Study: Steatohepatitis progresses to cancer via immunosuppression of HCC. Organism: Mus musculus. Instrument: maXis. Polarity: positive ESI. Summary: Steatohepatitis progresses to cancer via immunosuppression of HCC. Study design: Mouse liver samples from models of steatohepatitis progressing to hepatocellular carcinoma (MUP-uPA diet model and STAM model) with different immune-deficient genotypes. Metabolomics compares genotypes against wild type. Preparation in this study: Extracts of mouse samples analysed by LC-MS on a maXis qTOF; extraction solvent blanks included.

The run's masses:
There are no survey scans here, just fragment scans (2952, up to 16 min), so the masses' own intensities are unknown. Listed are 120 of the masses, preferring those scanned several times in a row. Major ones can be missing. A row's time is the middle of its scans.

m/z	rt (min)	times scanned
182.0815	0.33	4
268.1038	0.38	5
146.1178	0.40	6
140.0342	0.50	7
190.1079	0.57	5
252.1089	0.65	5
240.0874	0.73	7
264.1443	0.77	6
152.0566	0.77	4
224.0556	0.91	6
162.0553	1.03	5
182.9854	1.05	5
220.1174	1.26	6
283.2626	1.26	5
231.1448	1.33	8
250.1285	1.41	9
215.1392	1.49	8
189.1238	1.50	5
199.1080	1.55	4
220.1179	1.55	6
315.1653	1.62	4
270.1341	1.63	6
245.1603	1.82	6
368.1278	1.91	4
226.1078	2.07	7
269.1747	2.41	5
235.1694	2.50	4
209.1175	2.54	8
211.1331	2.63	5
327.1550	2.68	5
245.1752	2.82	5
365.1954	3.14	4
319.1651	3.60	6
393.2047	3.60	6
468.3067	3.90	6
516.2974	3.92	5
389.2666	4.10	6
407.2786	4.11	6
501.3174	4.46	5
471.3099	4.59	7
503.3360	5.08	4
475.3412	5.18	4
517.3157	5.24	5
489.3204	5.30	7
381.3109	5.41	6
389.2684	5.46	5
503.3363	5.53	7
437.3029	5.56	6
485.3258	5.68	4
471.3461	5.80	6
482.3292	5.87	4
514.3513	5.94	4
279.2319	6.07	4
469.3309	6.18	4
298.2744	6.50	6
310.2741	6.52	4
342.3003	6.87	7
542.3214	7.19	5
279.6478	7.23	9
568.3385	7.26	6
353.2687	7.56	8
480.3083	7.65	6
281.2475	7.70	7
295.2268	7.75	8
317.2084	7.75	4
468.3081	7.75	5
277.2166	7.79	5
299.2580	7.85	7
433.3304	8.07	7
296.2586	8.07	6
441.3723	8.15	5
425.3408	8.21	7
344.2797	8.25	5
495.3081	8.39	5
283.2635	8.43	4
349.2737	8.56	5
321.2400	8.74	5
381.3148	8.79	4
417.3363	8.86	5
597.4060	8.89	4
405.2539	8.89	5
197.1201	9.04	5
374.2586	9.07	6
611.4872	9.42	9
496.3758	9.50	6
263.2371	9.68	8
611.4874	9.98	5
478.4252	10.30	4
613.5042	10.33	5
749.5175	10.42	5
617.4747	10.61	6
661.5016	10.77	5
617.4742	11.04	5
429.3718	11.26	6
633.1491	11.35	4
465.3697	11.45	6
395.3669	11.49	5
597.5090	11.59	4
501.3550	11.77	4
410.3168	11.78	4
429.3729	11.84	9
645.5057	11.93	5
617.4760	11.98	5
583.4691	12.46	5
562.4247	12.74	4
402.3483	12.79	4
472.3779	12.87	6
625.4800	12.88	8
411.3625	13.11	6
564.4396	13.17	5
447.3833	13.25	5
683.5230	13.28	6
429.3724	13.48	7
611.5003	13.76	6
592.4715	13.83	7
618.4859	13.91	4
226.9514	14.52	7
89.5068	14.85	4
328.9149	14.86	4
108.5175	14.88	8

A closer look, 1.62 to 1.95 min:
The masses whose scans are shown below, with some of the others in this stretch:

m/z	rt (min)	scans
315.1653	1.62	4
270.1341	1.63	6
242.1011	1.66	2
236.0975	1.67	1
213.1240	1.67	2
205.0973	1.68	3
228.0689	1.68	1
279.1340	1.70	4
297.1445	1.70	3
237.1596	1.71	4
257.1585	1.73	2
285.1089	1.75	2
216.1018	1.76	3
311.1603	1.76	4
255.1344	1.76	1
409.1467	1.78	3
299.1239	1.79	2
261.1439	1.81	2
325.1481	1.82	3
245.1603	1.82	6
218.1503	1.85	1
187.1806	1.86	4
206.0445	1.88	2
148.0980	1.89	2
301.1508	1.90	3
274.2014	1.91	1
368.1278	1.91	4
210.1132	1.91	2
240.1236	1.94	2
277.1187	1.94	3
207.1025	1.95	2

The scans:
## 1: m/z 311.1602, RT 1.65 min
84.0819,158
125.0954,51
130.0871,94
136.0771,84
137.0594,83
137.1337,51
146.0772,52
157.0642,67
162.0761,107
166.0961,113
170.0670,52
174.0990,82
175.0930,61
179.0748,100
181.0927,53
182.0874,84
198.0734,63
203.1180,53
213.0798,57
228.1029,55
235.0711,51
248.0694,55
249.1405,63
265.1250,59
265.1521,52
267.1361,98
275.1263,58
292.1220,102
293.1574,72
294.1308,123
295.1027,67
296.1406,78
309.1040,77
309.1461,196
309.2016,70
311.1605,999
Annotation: Best ion formula, uncertain: C15H23N2O5+. This ion alone may not settle the call.

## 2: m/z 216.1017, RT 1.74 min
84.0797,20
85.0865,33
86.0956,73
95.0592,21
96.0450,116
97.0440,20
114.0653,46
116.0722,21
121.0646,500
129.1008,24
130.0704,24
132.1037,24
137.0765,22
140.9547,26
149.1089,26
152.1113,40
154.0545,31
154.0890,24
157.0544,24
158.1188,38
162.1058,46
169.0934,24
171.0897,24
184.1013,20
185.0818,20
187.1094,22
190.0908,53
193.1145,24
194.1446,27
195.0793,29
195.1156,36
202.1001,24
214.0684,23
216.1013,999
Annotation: C13H14NO2+; most likely C13H13NO2 as [M+H]+. No structure assigned.
Assigned peaks: 84.0797 = C5H10N+; 96.0450 = C5H6NO+; 121.0646 = C8H9O+ loss of C5H5NO; 216.1013 = precursor

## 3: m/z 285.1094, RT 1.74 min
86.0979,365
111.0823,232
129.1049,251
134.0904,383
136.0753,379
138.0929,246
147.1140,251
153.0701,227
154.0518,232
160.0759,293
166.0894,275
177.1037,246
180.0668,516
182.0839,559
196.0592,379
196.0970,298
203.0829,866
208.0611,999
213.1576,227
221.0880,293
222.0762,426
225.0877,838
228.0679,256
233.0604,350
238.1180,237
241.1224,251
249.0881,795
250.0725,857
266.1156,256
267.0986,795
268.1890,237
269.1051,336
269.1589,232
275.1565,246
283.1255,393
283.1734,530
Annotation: Losses from the precursor: H2O to 267.0986, H2O + NH3 to 250.0725, 2 H2O to 249.0881, C2H4O2 to 225.0877. Formula: undetermined. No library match.

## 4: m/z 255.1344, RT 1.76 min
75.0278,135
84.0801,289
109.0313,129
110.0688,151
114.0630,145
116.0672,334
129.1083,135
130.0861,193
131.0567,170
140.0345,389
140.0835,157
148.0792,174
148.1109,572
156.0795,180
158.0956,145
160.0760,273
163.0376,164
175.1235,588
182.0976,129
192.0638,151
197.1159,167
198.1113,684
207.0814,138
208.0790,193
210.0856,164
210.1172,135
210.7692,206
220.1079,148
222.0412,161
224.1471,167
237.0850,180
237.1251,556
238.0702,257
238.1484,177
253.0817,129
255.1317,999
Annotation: Small ions: 140.0345 C6H6NO3+, 130.0861 C6H12NO2+, 84.0801 C5H10N+. Commonly read as 84.0801 (lysine or pipecolate immonium), though other structures fit. Formula: undetermined. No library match.

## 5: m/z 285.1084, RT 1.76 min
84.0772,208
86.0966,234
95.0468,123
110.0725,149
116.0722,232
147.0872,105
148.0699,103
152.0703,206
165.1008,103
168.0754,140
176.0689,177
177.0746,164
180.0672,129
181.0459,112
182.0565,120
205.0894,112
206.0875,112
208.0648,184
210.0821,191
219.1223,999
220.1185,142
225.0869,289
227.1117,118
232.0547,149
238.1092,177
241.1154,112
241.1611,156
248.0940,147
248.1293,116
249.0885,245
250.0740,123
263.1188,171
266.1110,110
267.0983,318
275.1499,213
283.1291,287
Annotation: The ion is C12H17N2O6+. A better scan would help confirm this.

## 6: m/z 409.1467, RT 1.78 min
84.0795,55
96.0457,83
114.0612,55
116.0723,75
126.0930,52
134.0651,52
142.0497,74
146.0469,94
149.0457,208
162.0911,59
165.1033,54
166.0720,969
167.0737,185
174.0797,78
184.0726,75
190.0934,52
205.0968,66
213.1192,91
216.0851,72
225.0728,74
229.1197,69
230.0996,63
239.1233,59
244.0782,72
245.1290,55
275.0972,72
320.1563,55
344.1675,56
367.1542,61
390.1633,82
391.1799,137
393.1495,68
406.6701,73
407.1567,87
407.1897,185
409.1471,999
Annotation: Small ions: 149.0457 C6H5N4O+, 142.0497 C6H8NO3+. Formula: undetermined. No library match.

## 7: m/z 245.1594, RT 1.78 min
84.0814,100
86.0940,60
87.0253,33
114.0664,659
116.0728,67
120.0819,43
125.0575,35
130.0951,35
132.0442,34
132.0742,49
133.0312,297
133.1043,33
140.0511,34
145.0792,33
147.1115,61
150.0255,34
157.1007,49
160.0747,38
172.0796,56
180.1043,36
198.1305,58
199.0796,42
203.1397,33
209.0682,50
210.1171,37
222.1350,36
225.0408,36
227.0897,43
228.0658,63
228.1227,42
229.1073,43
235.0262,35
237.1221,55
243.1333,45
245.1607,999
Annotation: Formula: undetermined. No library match.

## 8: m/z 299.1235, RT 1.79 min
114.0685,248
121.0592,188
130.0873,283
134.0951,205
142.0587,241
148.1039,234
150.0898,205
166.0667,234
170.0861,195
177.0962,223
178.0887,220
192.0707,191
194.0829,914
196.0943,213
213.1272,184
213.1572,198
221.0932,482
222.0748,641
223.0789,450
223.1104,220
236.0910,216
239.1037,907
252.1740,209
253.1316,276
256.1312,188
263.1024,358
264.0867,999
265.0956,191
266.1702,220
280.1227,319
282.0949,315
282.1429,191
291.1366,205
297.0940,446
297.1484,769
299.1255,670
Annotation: Losses from the precursor: H2O + NH3 to 264.0867, 2 H2O to 263.1024. Formula: undetermined. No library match.

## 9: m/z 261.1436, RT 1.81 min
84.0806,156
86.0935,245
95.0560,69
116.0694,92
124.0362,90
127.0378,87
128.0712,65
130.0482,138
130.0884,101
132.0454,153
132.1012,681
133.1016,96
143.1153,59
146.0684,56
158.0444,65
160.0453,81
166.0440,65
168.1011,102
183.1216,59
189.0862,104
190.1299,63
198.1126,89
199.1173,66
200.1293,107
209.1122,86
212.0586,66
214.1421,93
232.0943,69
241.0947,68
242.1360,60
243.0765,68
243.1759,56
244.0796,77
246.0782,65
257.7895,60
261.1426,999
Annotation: Losses from the precursor: C5H7NO3 to 132.1012. Small ions: 128.0712 C6H10NO2+, 84.0806 C5H10N+. Commonly read as 84.0806 (lysine or pipecolate immonium), though other structures fit. Formula: undetermined. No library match.

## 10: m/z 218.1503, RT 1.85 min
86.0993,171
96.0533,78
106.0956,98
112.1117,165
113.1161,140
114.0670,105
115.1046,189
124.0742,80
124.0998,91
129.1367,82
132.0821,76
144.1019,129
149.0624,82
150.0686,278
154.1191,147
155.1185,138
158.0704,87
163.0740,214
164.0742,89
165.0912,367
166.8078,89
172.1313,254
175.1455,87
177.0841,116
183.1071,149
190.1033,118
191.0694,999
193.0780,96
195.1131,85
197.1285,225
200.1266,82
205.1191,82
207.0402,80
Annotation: Small ions: 144.1019 C7H14NO2+, 112.1117 C7H14N+. Formula: undetermined. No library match.

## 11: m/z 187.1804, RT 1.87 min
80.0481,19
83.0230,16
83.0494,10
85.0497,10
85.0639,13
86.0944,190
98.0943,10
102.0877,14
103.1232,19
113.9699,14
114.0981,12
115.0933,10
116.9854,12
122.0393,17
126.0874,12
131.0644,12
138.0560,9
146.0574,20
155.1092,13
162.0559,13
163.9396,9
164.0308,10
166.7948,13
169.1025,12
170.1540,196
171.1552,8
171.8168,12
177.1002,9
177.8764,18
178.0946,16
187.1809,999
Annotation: C10H23N2O+; most likely C10H22N2O as [M+H]+. No structure assigned.

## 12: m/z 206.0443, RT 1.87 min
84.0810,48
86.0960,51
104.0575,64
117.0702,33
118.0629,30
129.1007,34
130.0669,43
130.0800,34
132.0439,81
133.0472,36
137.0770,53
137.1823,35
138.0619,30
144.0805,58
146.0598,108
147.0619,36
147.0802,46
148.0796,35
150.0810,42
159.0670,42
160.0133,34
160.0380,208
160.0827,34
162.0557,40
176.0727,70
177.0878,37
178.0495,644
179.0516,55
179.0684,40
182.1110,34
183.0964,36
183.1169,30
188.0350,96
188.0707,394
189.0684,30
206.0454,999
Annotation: C10H8NO4+; most likely C10H7NO4 as [M+H]+. No structure assigned.
Structure candidates for C10H7NO4 [M+H]+, most likely first: xanthurenic acid, O=C(O)c1cc(O)c2cccc(O)c2n1: 0.20; other: 0.80
Assigned peaks: 132.0439 = C8H6NO+ loss of C2H2O3; 162.0557 = C9H8NO2+ loss of CO2; 178.0495 = C9H8NO3+ loss of CO; 188.0350 = C10H6NO3+ loss of H2O; 206.0454 = precursor

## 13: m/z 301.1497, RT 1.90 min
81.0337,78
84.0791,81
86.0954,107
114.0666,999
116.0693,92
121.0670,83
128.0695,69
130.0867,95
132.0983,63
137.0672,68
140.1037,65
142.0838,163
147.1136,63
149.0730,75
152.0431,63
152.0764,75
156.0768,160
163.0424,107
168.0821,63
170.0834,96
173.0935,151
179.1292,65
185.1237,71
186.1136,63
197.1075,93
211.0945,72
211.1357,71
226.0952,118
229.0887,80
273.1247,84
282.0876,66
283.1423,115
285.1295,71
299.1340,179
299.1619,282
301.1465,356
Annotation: Small ions: 156.0768 C6H10N3O2+, 130.0867 C6H12NO2+, 81.0337 C5H5O+. Ranked ion formulas (unconfirmed): C12H21N4O5+ 0.28. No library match.

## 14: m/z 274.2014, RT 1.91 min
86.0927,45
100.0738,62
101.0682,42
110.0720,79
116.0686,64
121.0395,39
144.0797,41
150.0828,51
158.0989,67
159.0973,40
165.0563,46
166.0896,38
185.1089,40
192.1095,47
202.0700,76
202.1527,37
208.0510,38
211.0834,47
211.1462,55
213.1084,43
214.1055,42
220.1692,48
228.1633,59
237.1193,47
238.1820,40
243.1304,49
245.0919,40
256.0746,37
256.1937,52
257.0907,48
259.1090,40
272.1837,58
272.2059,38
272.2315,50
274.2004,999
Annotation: Best ion formula, uncertain: C14H28NO4+.

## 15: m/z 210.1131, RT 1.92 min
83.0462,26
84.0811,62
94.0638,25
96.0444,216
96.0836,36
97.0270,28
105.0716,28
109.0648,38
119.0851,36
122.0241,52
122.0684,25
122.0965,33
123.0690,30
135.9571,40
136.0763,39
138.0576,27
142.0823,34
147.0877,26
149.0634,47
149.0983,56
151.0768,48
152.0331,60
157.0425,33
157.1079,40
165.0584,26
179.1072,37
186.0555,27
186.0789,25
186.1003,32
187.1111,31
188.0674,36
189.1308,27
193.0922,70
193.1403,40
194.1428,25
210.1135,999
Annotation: Best ion formula, uncertain: C11H16NO3+.

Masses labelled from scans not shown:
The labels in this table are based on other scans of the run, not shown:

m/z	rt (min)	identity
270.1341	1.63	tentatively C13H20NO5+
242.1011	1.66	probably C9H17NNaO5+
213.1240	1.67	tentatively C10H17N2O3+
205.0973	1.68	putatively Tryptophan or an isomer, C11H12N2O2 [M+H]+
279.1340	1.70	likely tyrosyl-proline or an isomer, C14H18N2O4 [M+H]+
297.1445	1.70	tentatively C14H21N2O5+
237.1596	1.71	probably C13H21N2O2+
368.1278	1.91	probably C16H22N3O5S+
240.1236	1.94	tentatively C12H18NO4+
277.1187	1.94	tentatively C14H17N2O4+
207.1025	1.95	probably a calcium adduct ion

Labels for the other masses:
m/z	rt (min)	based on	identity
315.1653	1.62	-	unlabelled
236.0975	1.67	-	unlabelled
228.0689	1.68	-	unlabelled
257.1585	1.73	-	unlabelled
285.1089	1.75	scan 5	probably C12H17N2O6+
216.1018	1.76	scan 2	probably C13H13NO2 [M+H]+
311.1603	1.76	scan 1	tentatively C15H23N2O5+
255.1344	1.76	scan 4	unlabelled
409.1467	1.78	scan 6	unlabelled
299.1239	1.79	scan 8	unlabelled
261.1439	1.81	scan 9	unlabelled
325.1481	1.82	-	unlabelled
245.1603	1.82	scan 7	unlabelled
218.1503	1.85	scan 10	unlabelled
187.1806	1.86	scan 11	probably C10H22N2O [M+H]+
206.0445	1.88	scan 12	probably C10H7NO4 [M+H]+
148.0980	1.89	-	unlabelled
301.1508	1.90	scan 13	unlabelled
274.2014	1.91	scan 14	tentatively C14H28NO4+
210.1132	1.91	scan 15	tentatively C11H16NO3+